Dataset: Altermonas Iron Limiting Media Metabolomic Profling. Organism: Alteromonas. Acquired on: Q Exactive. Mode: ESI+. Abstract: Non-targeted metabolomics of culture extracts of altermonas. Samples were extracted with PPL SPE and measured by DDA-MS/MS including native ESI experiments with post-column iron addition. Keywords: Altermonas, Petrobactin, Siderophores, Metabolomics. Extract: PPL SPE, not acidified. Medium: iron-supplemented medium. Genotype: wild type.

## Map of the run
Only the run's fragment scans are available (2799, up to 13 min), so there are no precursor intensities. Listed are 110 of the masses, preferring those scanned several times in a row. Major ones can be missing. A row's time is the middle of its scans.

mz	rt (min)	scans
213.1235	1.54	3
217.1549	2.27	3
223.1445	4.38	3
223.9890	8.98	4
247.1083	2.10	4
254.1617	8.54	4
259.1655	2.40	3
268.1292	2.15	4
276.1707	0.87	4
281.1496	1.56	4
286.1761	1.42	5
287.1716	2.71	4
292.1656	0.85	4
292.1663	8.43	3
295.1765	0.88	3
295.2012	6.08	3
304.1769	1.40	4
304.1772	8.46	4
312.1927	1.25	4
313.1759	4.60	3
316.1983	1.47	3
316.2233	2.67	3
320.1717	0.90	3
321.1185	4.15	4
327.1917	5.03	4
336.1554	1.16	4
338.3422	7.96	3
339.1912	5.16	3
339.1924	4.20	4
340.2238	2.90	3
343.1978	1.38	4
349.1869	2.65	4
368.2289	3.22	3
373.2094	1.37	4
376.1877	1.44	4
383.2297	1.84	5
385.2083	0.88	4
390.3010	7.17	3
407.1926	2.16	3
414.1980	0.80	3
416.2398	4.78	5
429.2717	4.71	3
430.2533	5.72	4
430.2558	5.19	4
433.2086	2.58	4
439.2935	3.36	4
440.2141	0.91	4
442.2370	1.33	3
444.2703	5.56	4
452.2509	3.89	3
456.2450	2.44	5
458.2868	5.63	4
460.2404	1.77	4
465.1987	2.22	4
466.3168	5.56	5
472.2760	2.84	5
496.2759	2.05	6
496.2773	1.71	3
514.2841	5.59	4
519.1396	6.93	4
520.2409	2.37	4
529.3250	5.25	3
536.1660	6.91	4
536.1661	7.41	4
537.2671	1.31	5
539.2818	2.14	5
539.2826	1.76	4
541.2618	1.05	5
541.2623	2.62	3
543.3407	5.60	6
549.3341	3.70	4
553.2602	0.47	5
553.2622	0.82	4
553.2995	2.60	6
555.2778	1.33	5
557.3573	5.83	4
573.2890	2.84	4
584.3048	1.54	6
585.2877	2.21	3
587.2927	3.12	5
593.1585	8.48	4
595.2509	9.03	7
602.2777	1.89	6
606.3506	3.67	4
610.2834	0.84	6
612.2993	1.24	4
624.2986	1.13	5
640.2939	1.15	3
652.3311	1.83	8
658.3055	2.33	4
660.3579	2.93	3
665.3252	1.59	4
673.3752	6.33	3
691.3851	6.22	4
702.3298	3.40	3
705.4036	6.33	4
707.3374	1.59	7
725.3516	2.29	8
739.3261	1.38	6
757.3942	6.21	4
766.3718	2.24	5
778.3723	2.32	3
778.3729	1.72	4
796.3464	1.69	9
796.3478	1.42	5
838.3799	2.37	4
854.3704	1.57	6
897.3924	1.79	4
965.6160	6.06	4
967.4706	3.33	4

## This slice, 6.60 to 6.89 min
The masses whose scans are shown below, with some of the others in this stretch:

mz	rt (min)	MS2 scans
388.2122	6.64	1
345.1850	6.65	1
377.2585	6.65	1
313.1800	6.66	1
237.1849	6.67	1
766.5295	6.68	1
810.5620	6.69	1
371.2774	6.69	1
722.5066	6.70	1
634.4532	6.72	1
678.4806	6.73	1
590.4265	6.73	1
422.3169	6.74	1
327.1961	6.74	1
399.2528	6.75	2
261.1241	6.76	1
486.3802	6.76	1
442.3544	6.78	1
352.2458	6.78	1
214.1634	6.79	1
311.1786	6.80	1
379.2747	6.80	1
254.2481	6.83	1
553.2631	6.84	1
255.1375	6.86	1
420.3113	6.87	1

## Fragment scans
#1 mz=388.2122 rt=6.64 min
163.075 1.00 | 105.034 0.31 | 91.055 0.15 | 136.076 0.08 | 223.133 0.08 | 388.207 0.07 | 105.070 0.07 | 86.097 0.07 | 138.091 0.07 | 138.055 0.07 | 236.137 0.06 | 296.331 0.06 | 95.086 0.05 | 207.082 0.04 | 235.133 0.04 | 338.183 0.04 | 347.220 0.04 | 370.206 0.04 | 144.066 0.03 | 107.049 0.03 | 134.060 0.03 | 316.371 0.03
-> The ion is C22H30NO5+. Estimated probability 0.96.

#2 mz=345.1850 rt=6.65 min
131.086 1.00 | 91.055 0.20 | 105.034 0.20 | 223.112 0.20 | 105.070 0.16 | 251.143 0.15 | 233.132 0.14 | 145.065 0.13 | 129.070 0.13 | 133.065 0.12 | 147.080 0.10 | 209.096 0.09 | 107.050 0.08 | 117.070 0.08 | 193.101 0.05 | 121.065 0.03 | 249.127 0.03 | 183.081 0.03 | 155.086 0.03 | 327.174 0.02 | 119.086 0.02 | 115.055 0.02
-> Best ion formula, uncertain: C24H25O2+. Estimated probability 0.84.

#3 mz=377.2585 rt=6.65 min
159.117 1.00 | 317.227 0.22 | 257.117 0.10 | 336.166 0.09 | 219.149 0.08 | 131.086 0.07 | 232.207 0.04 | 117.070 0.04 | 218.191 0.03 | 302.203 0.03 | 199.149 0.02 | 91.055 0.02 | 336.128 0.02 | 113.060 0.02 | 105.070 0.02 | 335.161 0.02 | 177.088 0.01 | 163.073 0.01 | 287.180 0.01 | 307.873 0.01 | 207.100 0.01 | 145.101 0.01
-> Fragments: 317.227 C24H29+, 219.149 C13H19N2O+, 159.117 C12H15+. Best ion formula, uncertain: C25H33N2O+. Estimated probability 0.65.
Structure candidates for C25H32N2O [M+H]+, most likely first: 1,3-bis[2-(3-prop-1-en-2-ylphenyl)propan-2-yl]urea, C=C(C)c1cccc(C(C)(C)NC(=O)NC(C)(C)c2cccc(C(=C)C)c2)c1: 0.39; something else: 0.61

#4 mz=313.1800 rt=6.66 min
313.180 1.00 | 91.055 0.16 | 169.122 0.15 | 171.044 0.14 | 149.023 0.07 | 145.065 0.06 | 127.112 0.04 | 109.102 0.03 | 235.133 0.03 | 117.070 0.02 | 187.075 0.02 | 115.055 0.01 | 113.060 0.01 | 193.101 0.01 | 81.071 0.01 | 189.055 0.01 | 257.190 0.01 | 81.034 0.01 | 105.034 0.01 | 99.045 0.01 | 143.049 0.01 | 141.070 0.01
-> Assigned product ions: 171.044 C11H7O2+, 169.122 C10H17O2+, 149.023 C8H5O3+, 91.055 C7H7+. The ion is C20H25O3+. Estimated probability 0.99.

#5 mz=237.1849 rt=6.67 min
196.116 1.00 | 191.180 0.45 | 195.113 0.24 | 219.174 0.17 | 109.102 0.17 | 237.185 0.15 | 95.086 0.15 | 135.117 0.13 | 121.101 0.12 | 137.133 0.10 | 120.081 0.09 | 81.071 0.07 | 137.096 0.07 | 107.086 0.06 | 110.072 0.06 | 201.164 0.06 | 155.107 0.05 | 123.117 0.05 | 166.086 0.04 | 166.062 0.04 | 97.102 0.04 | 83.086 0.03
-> Losses from the precursor: H2O to 219.174, CH2O2 to 191.180. Assigned ions: 219.174 C15H23O+, 191.180 C14H23+. Likely formula C15H24O2 ([M+H]+, ion C15H25O2+).

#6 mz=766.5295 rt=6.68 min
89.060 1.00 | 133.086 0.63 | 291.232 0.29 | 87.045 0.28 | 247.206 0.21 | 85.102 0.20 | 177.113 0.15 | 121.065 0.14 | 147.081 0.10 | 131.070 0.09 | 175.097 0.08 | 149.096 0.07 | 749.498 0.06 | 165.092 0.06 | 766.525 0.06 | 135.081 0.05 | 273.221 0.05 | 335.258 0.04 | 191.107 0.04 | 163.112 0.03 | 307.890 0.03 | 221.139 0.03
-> Assigned ions: 291.232 C19H31O2+, 247.206 C17H27O+, 133.086 C6H13O3+, 89.060 C4H9O2+, 87.045 C4H7O2+, 85.102 C6H13+. Tentatively CCCCCCCCCc1ccc(OCCOCCOCCOCCOCCOCCOCCOCCOCCOCCOCCOCCO)cc1 or a related isomer (C39H72O13, [M+NH4]+). Estimated probability 0.52.
Structure candidates for C39H72O13 [M+NH4]+, most likely first: CCCCCCCCCc1ccc(OCCOCCOCCOCCOCCOCCOCCOCCOCCOCCOCCOCCO)cc1: 0.33; CCCCCCC(C)(C)c1ccc(OCCOCCOCCOCCOCCOCCOCCOCCOCCOCCOCCOCCO)cc1: 0.04; something else: 0.63

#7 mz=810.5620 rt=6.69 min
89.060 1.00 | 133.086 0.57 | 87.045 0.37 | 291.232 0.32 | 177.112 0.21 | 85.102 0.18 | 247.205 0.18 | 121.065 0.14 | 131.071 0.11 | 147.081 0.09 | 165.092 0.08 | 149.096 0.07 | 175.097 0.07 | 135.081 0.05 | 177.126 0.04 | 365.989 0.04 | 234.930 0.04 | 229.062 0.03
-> Fragment formulas: 291.232 C19H31O2+, 133.086 C6H13O3+, 89.060 C4H9O2+, 87.045 C4H7O2+. Tentatively CCCCCCCCCc1ccc(OCCOCCOCCOCCOCCOCCOCCOCCOCCOCCOCCOCCOCCO)cc1 or a related isomer (C41H76O14, [M+NH4]+). Estimated probability 0.52.
Structure candidates for C41H76O14 [M+NH4]+, most likely first: CCCCCCCCCc1ccc(OCCOCCOCCOCCOCCOCCOCCOCCOCCOCCOCCOCCOCCO)cc1: 0.23; CCCCCCC(C)(C)c1ccc(OCCOCCOCCOCCOCCOCCOCCOCCOCCOCCOCCOCCOCCO)cc1: 0.05; CCC(C)CCC(CC)c1ccc(OCCOCCOCCOCCOCCOCCOCCOCCOCCOCCOCCOCCOCCO)cc1: 0.05; CCCCCC(C)(CC)c1ccc(OCCOCCOCCOCCOCCOCCOCCOCCOCCOCCOCCOCCOCCO)cc1: 0.03; something else: 0.64

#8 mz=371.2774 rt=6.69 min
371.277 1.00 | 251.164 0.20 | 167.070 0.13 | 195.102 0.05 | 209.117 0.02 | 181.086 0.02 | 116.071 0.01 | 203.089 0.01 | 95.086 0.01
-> The ion is C19H40NaO5+. Another ion of the same compound would help confirm this.

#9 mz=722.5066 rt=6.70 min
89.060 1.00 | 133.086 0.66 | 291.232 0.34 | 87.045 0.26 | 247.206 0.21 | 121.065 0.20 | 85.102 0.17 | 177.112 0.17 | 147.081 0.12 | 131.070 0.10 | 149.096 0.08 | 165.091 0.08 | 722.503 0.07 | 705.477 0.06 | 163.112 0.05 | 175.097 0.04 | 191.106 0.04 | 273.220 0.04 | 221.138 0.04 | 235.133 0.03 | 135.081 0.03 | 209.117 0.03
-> Tentatively CCCCCCCCCc1ccc(OCCOCCOCCOCCOCCOCCOCCOCCOCCOCCOCCO)cc1 or a related isomer (C37H68O12, [M+NH4]+). Estimated probability 0.52. Class: Phenol ethers.
Structure candidates for C37H68O12 [M+NH4]+, most likely first: CCCCCCCCCc1ccc(OCCOCCOCCOCCOCCOCCOCCOCCOCCOCCOCCO)cc1: 0.37; CCCCCCC(C)(C)c1ccc(OCCOCCOCCOCCOCCOCCOCCOCCOCCOCCOCCO)cc1: 0.11; CCC(C)CCC(CC)c1ccc(OCCOCCOCCOCCOCCOCCOCCOCCOCCOCCOCCO)cc1: 0.06; something else: 0.46

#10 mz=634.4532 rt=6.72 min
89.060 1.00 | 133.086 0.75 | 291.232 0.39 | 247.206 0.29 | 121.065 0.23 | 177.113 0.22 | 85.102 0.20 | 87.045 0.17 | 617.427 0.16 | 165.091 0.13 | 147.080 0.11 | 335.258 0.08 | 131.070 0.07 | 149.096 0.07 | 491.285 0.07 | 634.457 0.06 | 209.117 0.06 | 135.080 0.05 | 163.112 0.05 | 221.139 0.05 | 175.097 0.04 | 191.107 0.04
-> Level 2: Nonoxynol-9 | C33H60O10 | [M+NH4]+ | O(CCO)CCOCCOCCOCCOCCOCCOCCOCCOc1ccc(CCCCCCCCC)cc1. (Benzenoids > Phenol ethers)

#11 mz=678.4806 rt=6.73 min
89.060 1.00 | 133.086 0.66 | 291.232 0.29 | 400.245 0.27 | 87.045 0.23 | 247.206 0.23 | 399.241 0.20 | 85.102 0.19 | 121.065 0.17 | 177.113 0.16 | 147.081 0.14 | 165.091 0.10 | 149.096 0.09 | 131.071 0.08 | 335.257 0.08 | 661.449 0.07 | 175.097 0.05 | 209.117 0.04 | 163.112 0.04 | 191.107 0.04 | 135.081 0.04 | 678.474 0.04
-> Tentatively CCCCCCCCCc1ccc(OCCOCCOCCOCCOCCOCCOCCOCCOCCOCCO)cc1 or a related isomer (C35H64O11, [M+NH4]+). Estimated probability 0.52.
Structure candidates for C35H64O11 [M+NH4]+, most likely first: CCCCCCCCCc1ccc(OCCOCCOCCOCCOCCOCCOCCOCCOCCOCCO)cc1: 0.18; CCCCCCC(C)(C)c1ccc(OCCOCCOCCOCCOCCOCCOCCOCCOCCOCCO)cc1: 0.14; CC(C)CC(C)CC(C)c1ccc(OCCOCCOCCOCCOCCOCCOCCOCCOCCOCCO)cc1: 0.06; something else: 0.62

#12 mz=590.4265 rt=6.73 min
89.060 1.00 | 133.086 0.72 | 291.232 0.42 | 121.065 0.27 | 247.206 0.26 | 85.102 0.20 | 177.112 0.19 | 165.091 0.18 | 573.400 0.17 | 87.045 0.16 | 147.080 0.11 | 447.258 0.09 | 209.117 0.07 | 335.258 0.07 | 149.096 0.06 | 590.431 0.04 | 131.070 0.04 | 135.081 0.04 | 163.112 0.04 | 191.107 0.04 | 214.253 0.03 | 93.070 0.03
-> Losses from the precursor: NH3 to 573.400. Tentatively CCCCCCCCCc1ccc(OCCOCCOCCOCCOCCOCCOCCOCCO)cc1 or a related isomer (C31H56O9, [M+NH4]+). Estimated probability 0.52. Class: Phenol ethers.
Structure candidates for C31H56O9 [M+NH4]+, most likely first: CCCCCCCCCc1ccc(OCCOCCOCCOCCOCCOCCOCCOCCO)cc1: 0.30; CCCCCCC(C)(C)c1ccc(OCCOCCOCCOCCOCCOCCOCCOCCO)cc1: 0.20; something else: 0.50

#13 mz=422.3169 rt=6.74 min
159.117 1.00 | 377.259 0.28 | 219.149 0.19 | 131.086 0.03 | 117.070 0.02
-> The ion is C27H40N3O+. Estimated probability 1.00.

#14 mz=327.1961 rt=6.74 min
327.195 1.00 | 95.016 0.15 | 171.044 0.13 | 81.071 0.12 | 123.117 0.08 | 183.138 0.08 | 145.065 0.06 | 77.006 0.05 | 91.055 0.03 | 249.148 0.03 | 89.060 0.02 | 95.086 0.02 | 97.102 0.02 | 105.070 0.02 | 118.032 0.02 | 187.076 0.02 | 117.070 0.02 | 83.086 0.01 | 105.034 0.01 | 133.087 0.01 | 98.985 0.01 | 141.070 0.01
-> Losses from the precursor: C6H6 to 249.148. Assigned product ions: 171.044 C11H7O2+, 81.071 C6H9+. Best ion formula, uncertain: C21H27O3+. Estimated probability 0.59.
Structure candidates for C21H26O3 [M+H]+, most likely first: CC(C)(C)C1CCC(CC2=C(O)c3ccccc3C(=O)C2=O)CC1: 0.33; CC#CC(CC(=O)O)c1ccc(OCC(C=CCCC)=CC)cc1: 0.03; 3-(6-naphthalen-2-yloxyhexyl)pentane-2,4-dione, CC(=O)C(CCCCCCOc1ccc2ccccc2c1)C(C)=O: 0.03; something else: 0.61

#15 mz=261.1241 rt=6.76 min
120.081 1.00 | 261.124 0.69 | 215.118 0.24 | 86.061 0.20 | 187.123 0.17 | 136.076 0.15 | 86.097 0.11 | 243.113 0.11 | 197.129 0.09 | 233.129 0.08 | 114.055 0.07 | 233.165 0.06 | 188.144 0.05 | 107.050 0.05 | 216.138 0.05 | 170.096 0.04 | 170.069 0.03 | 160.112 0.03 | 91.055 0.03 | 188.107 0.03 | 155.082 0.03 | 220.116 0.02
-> Losses from the precursor: H2O to 243.113, CH2O2 to 215.118, C2H2O3 to 187.123. [M+H]+ of C14H16N2O3; probably cyclo(-L-Phe-D-6-Hyp), O=C1C(Cc2ccccc2)N=C(O)C2(O)CCCN12 or a near isomer. Estimated probability 0.72. Class: Carboxylic acids and derivatives.

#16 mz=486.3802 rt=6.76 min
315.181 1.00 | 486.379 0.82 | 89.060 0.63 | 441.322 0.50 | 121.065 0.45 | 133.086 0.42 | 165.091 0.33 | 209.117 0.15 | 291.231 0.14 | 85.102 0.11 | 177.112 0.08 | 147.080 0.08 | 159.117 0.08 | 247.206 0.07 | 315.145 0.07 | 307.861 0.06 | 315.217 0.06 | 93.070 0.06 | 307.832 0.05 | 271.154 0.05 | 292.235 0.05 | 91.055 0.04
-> Assigned product ions: 441.322 C25H45O6+, 315.181 C16H27O6+. Likely formula C27H48O6 ([M+NH4]+, ion C27H52NO6+). Estimated probability 0.90.

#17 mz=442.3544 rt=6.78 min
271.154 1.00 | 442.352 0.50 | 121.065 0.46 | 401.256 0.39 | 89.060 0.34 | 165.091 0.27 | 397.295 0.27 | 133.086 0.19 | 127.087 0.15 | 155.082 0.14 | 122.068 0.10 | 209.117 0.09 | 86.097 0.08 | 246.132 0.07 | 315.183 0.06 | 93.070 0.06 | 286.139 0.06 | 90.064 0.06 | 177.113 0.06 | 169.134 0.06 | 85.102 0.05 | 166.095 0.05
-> Losses from the precursor: C2H7N to 397.295. Likely formula C25H44O5 ([M+NH4]+, ion C25H48NO5+). Estimated probability 0.84.

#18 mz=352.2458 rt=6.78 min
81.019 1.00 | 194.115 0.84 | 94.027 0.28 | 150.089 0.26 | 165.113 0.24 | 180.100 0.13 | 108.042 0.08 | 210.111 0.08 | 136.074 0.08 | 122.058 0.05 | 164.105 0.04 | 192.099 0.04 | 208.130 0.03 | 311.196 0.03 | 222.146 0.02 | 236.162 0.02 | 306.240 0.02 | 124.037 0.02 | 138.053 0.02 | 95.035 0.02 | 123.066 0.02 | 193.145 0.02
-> Assigned ions: 194.115 C9H17NNaO2+, 180.100 C8H15NNaO2+, 165.113 C7H17O4+, 150.089 C7H13NNaO+, 108.042 C4H7NNaO+, 94.027 C3H5NNaO+. Likely formula C18H35NO4 ([M+Na]+, ion C18H35NNaO4+). Estimated probability 0.78.
Structure candidates for C18H35NO4 [M+Na]+, most likely first: CCCCCCCCC1OOC(CCCCCCCC(N)=O)O1 (in silico): 0.19; something else: 0.81

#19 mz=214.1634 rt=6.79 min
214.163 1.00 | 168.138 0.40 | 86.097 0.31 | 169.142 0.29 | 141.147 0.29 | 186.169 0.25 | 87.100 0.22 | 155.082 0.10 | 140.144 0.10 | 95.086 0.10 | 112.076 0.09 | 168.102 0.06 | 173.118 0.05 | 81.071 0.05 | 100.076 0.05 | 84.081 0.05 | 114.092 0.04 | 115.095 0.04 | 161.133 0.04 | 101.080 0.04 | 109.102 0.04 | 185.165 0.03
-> Losses from the precursor: CO to 186.169, CH3NO to 169.142. Small ions: 140.144 C9H18N+, 95.086 C7H11+, 86.097 C5H12N+, 84.081 C5H10N+, 81.071 C6H9+. No confident formula. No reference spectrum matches.

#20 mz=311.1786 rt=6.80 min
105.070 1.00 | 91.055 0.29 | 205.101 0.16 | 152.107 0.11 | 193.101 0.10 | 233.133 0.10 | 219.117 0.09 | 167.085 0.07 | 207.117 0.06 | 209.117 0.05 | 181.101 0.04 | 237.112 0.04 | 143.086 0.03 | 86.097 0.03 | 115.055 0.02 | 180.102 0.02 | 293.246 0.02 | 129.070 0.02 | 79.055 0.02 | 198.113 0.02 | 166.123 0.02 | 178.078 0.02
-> Small ions: 105.070 C8H9+, 91.055 C7H7+. Candidate ion formulas, none certain: C16H27N2O2S+, score 0.40; C24H23+, score 0.17. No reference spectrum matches.

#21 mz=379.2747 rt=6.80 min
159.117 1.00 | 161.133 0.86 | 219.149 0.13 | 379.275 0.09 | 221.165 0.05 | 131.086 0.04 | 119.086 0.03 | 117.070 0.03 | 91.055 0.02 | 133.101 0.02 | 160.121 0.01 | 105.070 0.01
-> The ion is C25H35N2O+. Estimated probability 1.00.

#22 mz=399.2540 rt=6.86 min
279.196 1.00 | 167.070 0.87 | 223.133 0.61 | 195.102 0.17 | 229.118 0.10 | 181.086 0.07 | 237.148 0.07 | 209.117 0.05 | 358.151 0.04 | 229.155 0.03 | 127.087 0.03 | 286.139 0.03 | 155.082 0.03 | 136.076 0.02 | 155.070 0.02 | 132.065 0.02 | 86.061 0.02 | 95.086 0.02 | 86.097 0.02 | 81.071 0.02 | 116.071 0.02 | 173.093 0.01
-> Peaks explained: 279.196 C17H27O3+, 167.070 C9H11O3+. The ion is C25H35O4+. Estimated probability 0.95.

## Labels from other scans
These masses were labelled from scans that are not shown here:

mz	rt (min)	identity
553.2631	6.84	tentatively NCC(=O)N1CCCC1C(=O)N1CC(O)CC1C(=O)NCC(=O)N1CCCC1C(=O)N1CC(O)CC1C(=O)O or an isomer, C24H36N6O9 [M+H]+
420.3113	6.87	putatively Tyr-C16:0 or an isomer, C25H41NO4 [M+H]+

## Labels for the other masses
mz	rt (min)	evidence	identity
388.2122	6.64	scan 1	C22H30NO5+
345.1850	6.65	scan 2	tentatively C24H25O2+
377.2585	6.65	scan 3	tentatively C25H33N2O+
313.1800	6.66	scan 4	C20H25O3+
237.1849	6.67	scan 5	probably C15H24O2 [M+H]+
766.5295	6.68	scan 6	tentatively CCCCCCCCCc1ccc(OCCOCCOCCOCCOCCOCCOCCOCCOCCOCCOCCOCCO)cc1 or an isomer, C39H72O13 [M+NH4]+, usually a lab contaminant
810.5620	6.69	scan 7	tentatively CCCCCCCCCc1ccc(OCCOCCOCCOCCOCCOCCOCCOCCOCCOCCOCCOCCOCCO)cc1 or an isomer, C41H76O14 [M+NH4]+, usually a lab contaminant
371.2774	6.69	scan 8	probably C19H40NaO5+
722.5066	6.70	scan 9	tentatively CCCCCCCCCc1ccc(OCCOCCOCCOCCOCCOCCOCCOCCOCCOCCOCCO)cc1 or an isomer, C37H68O12 [M+NH4]+, usually a lab contaminant
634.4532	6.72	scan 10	putatively Nonoxynol-9, C33H60O10 [M+NH4]+, usually a lab contaminant
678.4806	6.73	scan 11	tentatively CCCCCCCCCc1ccc(OCCOCCOCCOCCOCCOCCOCCOCCOCCOCCO)cc1 or an isomer, C35H64O11 [M+NH4]+, usually a lab contaminant
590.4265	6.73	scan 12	tentatively CCCCCCCCCc1ccc(OCCOCCOCCOCCOCCOCCOCCOCCO)cc1 or an isomer, C31H56O9 [M+NH4]+, usually a lab contaminant
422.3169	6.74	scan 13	C27H40N3O+
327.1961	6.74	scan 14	tentatively C21H27O3+
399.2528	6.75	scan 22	C25H35O4+
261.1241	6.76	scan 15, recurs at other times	likely cyclo(-L-Phe-D-6-Hyp) or an isomer, C14H16N2O3 [M+H]+ (perhaps background, or a peak's tail)
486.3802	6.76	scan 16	probably C27H48O6 [M+NH4]+
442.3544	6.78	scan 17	probably C25H44O5 [M+NH4]+
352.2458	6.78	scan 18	probably C18H35NO4 [M+Na]+
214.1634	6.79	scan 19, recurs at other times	unassigned (perhaps background, or a peak's tail)
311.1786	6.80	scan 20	unassigned
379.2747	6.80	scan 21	C25H35N2O+
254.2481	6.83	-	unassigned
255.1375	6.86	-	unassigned